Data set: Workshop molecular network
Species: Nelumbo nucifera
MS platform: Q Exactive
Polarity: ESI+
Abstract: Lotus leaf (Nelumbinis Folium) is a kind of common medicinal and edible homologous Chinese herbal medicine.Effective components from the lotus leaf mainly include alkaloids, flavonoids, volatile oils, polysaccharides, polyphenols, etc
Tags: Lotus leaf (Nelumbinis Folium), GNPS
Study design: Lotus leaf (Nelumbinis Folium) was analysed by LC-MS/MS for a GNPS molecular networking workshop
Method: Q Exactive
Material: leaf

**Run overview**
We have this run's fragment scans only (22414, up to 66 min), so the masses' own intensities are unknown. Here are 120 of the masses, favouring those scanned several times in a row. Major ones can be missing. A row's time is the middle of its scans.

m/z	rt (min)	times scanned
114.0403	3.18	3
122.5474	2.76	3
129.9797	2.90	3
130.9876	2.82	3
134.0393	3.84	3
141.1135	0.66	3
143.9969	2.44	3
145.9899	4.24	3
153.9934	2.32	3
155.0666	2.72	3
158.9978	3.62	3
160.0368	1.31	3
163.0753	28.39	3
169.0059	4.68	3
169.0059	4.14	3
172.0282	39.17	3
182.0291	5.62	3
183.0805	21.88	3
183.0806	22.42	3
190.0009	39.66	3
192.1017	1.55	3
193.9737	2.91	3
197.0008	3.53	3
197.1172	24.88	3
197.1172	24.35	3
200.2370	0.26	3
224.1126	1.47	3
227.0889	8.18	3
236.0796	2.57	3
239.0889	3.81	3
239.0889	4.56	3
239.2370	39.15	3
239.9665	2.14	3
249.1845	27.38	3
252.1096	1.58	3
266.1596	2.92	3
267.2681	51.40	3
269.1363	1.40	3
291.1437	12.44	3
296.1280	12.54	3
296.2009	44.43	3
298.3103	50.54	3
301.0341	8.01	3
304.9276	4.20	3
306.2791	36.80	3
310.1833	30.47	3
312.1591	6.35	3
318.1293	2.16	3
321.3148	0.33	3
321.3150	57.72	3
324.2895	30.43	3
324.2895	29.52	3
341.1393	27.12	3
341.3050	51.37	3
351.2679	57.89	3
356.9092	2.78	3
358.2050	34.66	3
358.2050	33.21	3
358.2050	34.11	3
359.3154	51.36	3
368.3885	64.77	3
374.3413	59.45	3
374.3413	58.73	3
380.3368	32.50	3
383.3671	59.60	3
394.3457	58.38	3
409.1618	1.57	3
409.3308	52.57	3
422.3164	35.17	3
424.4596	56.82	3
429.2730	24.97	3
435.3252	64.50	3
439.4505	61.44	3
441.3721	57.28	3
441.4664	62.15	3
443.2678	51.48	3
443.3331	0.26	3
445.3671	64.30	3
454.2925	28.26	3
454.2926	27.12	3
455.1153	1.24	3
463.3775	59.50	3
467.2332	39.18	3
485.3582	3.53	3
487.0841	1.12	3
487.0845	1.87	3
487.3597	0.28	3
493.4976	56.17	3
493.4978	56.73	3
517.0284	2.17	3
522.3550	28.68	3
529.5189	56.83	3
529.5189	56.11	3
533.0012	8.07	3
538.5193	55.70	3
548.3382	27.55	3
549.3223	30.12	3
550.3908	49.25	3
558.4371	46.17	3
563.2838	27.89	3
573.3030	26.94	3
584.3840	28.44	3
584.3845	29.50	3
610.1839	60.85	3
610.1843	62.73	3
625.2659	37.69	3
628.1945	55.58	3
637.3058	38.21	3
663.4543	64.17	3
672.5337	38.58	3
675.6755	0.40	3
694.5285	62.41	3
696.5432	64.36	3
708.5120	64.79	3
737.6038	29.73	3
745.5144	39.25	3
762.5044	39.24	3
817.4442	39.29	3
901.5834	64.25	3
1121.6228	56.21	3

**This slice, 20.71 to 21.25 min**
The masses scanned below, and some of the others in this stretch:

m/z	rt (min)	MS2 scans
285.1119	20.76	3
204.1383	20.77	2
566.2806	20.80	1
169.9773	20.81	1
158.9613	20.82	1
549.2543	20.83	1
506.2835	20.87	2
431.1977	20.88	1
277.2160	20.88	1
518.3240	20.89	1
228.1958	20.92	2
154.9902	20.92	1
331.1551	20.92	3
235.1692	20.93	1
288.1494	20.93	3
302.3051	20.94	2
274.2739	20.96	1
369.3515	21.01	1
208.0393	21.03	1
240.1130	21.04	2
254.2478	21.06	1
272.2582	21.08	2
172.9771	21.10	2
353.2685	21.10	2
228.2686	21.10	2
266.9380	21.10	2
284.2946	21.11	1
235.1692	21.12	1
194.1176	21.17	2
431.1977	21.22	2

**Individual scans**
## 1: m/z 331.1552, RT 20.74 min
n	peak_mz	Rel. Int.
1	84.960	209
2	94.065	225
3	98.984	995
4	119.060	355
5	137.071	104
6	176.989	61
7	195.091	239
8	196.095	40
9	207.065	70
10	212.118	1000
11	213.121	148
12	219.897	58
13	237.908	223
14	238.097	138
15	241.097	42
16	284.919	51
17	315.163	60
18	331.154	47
Ion formula probably C20H19N4O+. Likely class: Benzene and substituted derivatives.
Chance of each structure for C20H18N4O [M+H]+:
  1-(N,N'-diphenylcarbamimidoyl)-3-phenylurea, O=C(NC(=Nc1ccccc1)Nc1ccccc1)Nc1ccccc1: 0.33
  none of these: 0.67
Assigned peaks:
  331.154 C20H19N4O+ (precursor)
  238.097 C14H12N3O+
  212.118 C13H14N3+
  195.091 C13H11N2+
  137.071 C7H9N2O+
  119.060 C7H7N2+
  94.065 C6H8N+

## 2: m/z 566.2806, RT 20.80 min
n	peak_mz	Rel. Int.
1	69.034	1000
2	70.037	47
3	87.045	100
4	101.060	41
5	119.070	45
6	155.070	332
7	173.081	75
Ion C25H44NO13+, likely [M+NH4]+ of C25H40O13; structure open. Likely class: Carboxylic acids and derivatives.
Chance of each structure for C25H40O13 [M+NH4]+:
  COC(=O)CC(C)OC(=O)CC(C)OC(=O)CC(C)OC(=O)CC(C)OC(=O)CC(C)OC(=O)CC(C)O (in silico): 0.20
  none of these: 0.80
Assigned peaks:
  173.081 C8H13O4+
  155.070 C8H11O3+
  119.070 C5H11O3+
  101.060 C5H9O2+
  87.045 C4H7O2+
  69.034 C4H5O+

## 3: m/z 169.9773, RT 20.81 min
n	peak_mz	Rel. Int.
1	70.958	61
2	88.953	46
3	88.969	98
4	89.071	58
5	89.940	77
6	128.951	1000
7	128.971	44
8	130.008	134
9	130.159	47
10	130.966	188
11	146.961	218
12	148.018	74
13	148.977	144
Likely inorganic or metal-containing ion.

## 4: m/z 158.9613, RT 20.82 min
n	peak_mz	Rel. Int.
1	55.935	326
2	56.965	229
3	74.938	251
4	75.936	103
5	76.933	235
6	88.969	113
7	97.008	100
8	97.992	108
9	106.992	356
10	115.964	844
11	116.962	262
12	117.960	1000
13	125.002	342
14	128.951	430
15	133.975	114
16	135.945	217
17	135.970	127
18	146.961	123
Likely salt cluster ion.

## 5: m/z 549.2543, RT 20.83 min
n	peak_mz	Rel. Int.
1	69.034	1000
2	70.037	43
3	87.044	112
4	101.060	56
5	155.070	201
Elutes with scan 2, and the two masses fit one molecule, C25H40O13, as [M+NH4]+ there and [M+H]+ here. So this ion is probably C25H41O13+.
Assigned peaks:
  155.070 C8H11O3+
  101.060 C5H9O2+
  87.044 C4H7O2+
  69.034 C4H5O+

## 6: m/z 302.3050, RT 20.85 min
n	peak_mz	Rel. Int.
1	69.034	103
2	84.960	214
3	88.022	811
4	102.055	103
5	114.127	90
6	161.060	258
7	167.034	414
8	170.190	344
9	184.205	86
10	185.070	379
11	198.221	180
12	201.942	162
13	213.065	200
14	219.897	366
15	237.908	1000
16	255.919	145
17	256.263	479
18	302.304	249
Ion formula probably C18H40NO2+. Some main peaks are unassigned, so the spectrum may be mixed.

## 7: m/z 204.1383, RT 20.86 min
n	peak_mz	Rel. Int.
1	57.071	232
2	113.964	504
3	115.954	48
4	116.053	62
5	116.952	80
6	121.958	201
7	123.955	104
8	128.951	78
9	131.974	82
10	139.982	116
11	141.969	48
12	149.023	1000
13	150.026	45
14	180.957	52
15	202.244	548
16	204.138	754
Ion formula probably C13H18NO+. This spectrum alone may not be enough to confirm it. Some main peaks are unassigned, so the spectrum may be mixed.

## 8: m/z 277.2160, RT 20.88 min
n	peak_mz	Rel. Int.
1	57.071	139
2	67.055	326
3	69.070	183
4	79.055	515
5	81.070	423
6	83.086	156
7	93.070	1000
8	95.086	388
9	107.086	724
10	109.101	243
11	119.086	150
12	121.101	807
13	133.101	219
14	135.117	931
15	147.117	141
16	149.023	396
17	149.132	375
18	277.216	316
Ion formula C18H29O2+; adduct and structure open.
Assigned peaks:
  277.216 C18H29O2+ (precursor)
  149.132 C11H17+
  147.117 C11H15+
  135.117 C10H15+
  133.101 C10H13+
  121.101 C9H13+
  119.086 C9H11+
  109.101 C8H13+
  107.086 C8H11+
  95.086 C7H11+
  93.070 C7H9+
  83.086 C6H11+
  81.070 C6H9+
  79.055 C6H7+
  69.070 C5H9+
  67.055 C5H7+
  57.071 C4H9+

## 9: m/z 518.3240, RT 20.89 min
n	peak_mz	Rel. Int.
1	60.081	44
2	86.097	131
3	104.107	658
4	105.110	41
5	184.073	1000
lysophosphatidylcholine; LPC 18:3; C26H48NO7P; [M+H]+.
Assigned peaks:
  184.073 C5H15NO4P+
  104.107 C5H14NO+
  86.097 C5H12N+
  60.081 C3H10N+

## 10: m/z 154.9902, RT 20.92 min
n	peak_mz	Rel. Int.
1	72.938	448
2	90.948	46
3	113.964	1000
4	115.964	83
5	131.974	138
Likely inorganic or metal-containing ion.

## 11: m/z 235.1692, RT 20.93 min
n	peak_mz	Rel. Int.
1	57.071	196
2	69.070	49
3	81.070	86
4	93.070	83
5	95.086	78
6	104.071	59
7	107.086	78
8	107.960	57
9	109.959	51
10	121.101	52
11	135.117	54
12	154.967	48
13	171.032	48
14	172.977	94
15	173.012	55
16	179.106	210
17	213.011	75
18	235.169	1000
Ion formula C15H23O2+; adduct and structure open.
Assigned peaks:
  235.169 C15H23O2+ (precursor)
  179.106 C11H15O2+
  135.117 C10H15+
  121.101 C9H13+
  107.086 C8H11+
  95.086 C7H11+
  93.070 C7H9+
  81.070 C6H9+
  69.070 C5H9+
  57.071 C4H9+

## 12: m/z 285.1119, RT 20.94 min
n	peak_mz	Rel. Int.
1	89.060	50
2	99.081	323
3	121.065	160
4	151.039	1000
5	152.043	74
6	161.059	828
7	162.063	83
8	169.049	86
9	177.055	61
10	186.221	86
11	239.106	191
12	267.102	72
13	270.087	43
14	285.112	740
Ion C17H17O4+, likely [M+H]+ of C17H16O4; structure open.
Chance of each structure for C17H16O4 [M+H]+:
  Isoliquiritigenin 4,4'-dimethyl ether, COc1ccc(C=CC(=O)c2ccc(OC)cc2O)cc1: 0.06
  COc1ccc(C2CC(=O)c3ccc(OC)cc3O2)cc1: 0.04
  none of these: 0.90
Assigned peaks:
  285.112 C17H17O4+ (precursor)
  267.102 C17H15O3+
  239.106 C16H15O2+
  177.055 C10H9O3+
  169.049 C8H9O4+
  161.059 C10H9O2+
  151.039 C8H7O3+
  121.065 C8H9O+
  99.081 C6H11O+

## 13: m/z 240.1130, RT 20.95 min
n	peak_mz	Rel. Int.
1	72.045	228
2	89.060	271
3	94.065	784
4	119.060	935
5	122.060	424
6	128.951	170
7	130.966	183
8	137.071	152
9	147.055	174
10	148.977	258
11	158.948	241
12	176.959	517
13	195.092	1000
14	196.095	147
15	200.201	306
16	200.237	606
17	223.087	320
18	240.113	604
Ion C14H14N3O+, likely [M+H]+ of C14H13N3O; structure open.
Assigned peaks:
  240.113 C14H14N3O+ (precursor)
  223.087 C14H11N2O+
  195.092 C13H11N2+
  147.055 C8H7N2O+
  137.071 C7H9N2O+
  122.060 C7H8NO+
  119.060 C7H7N2+
  94.065 C6H8N+
  72.045 C3H6NO+

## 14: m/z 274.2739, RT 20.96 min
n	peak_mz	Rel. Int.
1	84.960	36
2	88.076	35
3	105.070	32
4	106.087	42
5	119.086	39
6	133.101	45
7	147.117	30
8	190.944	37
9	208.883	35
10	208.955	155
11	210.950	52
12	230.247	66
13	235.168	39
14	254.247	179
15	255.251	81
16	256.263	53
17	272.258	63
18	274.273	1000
Ion formula C16H36NO2+; adduct and structure open.

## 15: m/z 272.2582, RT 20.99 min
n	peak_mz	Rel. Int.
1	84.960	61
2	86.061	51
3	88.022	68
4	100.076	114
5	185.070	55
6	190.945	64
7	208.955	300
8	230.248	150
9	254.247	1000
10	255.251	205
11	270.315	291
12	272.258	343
Ion C16H34NO2+, likely [M+H]+ of C16H33NO2; structure open.
Chance of each structure for C16H33NO2 [M+H]+:
  3-dehydrohexadecasphinganine, CCCCCCCCCCCCCC(=O)C(N)CO: 0.07
  none of these: 0.93
Assigned peaks:
  272.258 C16H34NO2+ (precursor)
  254.247 C16H32NO+
  230.248 C14H32NO+
  100.076 C5H10NO+
  86.061 C4H8NO+

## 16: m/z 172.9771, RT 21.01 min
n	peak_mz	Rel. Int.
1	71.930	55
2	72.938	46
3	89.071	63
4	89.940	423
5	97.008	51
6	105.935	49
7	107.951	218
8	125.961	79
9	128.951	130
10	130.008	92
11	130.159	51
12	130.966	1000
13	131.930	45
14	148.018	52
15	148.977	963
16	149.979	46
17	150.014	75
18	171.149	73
Likely inorganic or metal-containing ion.

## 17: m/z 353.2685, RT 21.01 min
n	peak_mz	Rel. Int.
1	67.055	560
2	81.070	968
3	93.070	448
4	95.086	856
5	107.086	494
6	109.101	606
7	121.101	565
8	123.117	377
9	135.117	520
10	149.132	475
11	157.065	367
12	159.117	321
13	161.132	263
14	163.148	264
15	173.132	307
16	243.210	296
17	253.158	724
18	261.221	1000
A weak lead: MG 18:3, C21H36O4, [M+H]+.
Assigned peaks:
  261.221 C18H29O+
  173.132 C13H17+
  163.148 C12H19+
  161.132 C12H17+
  159.117 C12H15+
  157.065 C11H9O+
  149.132 C11H17+
  135.117 C10H15+
  123.117 C9H15+
  121.101 C9H13+
  109.101 C8H13+
  107.086 C8H11+
  95.086 C7H11+
  93.070 C7H9+
  81.070 C6H9+
  67.055 C5H7+

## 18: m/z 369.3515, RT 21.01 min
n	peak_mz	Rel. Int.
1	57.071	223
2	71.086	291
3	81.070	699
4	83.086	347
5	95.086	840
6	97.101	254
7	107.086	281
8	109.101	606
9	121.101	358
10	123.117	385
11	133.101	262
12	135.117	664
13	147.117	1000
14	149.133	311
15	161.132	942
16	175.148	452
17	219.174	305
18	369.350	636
Ion formula C27H45+; adduct and structure open. Likely class: Steroids and steroid derivatives.
Assigned peaks:
  369.350 C27H45+ (precursor)
  175.148 C13H19+
  161.132 C12H17+
  149.133 C11H17+
  147.117 C11H15+
  135.117 C10H15+
  133.101 C10H13+
  123.117 C9H15+
  121.101 C9H13+
  109.101 C8H13+
  107.086 C8H11+
  97.101 C7H13+
  95.086 C7H11+
  83.086 C6H11+
  81.070 C6H9+
  71.086 C5H11+
  57.071 C4H9+

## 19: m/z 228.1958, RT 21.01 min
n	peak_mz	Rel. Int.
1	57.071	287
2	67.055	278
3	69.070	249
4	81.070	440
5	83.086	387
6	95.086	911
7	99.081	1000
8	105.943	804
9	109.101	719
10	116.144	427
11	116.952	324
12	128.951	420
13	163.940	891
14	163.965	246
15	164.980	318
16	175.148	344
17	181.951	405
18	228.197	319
Ion formula C13H26NO2+; adduct and structure open.
Assigned peaks:
  228.197 C13H26NO2+ (precursor)
  175.148 C13H19+
  109.101 C8H13+
  99.081 C6H11O+
  95.086 C7H11+
  83.086 C6H11+
  81.070 C6H9+
  69.070 C5H9+
  67.055 C5H7+
  57.071 C4H9+

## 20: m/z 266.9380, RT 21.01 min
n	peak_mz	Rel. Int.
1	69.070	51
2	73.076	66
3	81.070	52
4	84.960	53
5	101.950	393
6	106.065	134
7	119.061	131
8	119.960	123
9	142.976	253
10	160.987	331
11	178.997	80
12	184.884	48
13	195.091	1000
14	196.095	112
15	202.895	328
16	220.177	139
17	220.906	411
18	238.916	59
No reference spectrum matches. Formula: undetermined.

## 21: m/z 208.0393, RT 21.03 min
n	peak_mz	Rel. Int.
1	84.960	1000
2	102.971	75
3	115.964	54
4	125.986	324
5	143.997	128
Likely calcium adduct ion: CaC7H10N3O2+.

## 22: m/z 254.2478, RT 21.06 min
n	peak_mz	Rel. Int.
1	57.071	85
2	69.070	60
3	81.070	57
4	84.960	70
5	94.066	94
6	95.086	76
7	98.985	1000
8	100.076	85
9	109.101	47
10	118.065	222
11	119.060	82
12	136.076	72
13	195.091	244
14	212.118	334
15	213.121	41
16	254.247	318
Ion formula C16H32NO+; adduct and structure open. This ion alone may not settle the call. Some main peaks are unassigned, so the spectrum may be mixed.

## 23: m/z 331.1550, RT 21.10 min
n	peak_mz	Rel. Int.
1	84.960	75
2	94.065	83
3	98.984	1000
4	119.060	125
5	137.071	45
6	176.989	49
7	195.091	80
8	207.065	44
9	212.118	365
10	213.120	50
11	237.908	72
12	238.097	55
Ion formula probably C20H19N4O+. Some main peaks are unassigned, so the spectrum may be mixed.

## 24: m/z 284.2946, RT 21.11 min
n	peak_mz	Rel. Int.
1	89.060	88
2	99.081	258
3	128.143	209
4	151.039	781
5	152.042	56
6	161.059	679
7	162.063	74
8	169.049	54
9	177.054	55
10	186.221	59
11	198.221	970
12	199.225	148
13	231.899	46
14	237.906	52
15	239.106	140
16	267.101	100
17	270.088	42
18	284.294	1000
Ion C18H38NO+, likely [M+H]+ of C18H37NO; structure open.

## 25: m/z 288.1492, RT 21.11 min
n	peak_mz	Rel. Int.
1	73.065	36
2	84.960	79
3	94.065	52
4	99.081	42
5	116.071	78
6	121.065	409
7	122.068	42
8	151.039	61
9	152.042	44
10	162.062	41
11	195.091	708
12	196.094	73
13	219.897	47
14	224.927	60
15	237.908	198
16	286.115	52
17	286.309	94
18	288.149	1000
Ion C19H18N3+, likely [M+H]+ of C19H17N3; structure open.

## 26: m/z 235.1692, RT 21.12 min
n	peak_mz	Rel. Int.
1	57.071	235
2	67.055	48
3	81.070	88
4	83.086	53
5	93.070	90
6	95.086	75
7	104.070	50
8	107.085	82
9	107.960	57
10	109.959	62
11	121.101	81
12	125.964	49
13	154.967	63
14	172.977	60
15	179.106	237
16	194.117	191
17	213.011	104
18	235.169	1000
Ion formula C15H23O2+; adduct and structure open.
Assigned peaks:
  235.169 C15H23O2+ (precursor)
  179.106 C11H15O2+
  121.101 C9H13+
  107.085 C8H11+
  95.086 C7H11+
  93.070 C7H9+
  83.086 C6H11+
  81.070 C6H9+
  67.055 C5H7+
  57.071 C4H9+

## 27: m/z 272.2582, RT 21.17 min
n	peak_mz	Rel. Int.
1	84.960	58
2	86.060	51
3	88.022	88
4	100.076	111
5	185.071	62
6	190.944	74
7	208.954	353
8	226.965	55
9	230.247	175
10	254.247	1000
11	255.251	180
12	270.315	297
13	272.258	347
Ion C16H34NO2+, likely [M+H]+ of C16H33NO2; structure open.
Chance of each structure for C16H33NO2 [M+H]+:
  3-dehydrohexadecasphinganine, CCCCCCCCCCCCCC(=O)C(N)CO: 0.10
  none of these: 0.90
Assigned peaks:
  272.258 C16H34NO2+ (precursor)
  254.247 C16H32NO+
  230.247 C14H32NO+
  100.076 C5H10NO+
  86.060 C4H8NO+

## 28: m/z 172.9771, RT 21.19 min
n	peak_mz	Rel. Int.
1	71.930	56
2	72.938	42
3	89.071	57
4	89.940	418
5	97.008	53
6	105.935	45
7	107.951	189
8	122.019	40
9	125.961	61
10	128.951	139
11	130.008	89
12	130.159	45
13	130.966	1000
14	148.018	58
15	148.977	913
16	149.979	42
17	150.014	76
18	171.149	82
Likely inorganic or metal-containing ion.

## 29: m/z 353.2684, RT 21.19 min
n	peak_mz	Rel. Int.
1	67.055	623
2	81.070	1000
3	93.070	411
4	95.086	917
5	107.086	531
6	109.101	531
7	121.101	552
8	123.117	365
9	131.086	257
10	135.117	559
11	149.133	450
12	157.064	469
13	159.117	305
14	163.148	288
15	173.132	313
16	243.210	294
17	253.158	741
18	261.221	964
A weak lead: MG 18:3, C21H36O4, [M+H]+.
Assigned peaks:
  261.221 C18H29O+
  243.210 C18H27+
  173.132 C13H17+
  163.148 C12H19+
  159.117 C12H15+
  157.064 C11H9O+
  149.133 C11H17+
  135.117 C10H15+
  131.086 C10H11+
  123.117 C9H15+
  121.101 C9H13+
  109.101 C8H13+
  107.086 C8H11+
  95.086 C7H11+
  93.070 C7H9+
  81.070 C6H9+
  67.055 C5H7+

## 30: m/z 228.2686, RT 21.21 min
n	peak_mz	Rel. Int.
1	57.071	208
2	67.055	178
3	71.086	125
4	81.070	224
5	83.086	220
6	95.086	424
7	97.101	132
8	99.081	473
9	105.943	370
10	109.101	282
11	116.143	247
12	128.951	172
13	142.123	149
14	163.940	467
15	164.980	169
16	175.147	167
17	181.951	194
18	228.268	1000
Ion formula C15H34N+; adduct and structure open.

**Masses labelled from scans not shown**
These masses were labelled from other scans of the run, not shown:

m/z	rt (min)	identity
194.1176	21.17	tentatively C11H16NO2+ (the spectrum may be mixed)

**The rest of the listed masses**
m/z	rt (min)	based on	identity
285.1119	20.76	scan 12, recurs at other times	probably C17H16O4 [M+H]+ (perhaps background, or a peak's tail)
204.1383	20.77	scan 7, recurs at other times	tentatively C13H18NO+ (the spectrum may be mixed) (perhaps background, or a peak's tail)
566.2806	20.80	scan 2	probably C25H40O13 [M+NH4]+
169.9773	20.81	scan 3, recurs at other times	probably an inorganic or metal-containing ion (perhaps background, or a peak's tail)
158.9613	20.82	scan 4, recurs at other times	probably a salt cluster ion (perhaps background, or a peak's tail)
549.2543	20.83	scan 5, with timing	probably [M+H]+ of the molecule that gives 566.2806 (C25H40O13)
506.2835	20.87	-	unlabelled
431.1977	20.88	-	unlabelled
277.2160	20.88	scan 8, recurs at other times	C18H29O2+ (perhaps background, or a peak's tail)
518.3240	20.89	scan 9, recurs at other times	LPC 18:3, C26H48NO7P [M+H]+ (perhaps background, or a peak's tail)
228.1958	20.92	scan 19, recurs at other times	C13H26NO2+ (perhaps background, or a peak's tail)
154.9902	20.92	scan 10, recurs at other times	probably an inorganic or metal-containing ion (perhaps background, or a peak's tail)
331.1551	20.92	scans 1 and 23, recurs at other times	tentatively C20H19N4O+ (perhaps background, or a peak's tail)
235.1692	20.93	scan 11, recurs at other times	C15H23O2+ (perhaps background, or a peak's tail)
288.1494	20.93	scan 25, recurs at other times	probably C19H17N3 [M+H]+ (perhaps background, or a peak's tail)
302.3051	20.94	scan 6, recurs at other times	tentatively C18H40NO2+ (the spectrum may be mixed) (perhaps background, or a peak's tail)
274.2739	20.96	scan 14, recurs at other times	probably C16H36NO2+ (perhaps background, or a peak's tail)
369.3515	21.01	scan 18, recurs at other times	C27H45+ (perhaps background, or a peak's tail)
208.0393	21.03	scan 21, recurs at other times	probably a calcium adduct ion (perhaps background, or a peak's tail)
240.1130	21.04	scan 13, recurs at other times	probably C14H13N3O [M+H]+ (perhaps background, or a peak's tail)
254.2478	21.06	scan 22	probably C16H32NO+ (the spectrum may be mixed)
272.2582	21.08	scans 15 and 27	probably C16H33NO2 [M+H]+
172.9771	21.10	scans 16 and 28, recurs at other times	probably an inorganic or metal-containing ion (perhaps background, or a peak's tail)
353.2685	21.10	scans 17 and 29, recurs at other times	tentatively MG 18:3, C21H36O4 [M+H]+ (perhaps background, or a peak's tail)
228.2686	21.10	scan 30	probably C15H34N+
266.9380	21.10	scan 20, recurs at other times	unlabelled (perhaps background, or a peak's tail)
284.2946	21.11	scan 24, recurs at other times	probably C18H37NO [M+H]+ (perhaps background, or a peak's tail)
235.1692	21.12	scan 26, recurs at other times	C15H23O2+ (perhaps background, or a peak's tail)
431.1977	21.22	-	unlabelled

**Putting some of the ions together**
- At 20.80 min, 2 masses probably come from one molecule, C25H40O13: 566.2806 [M+NH4]+ and 549.2543 [M+H]+.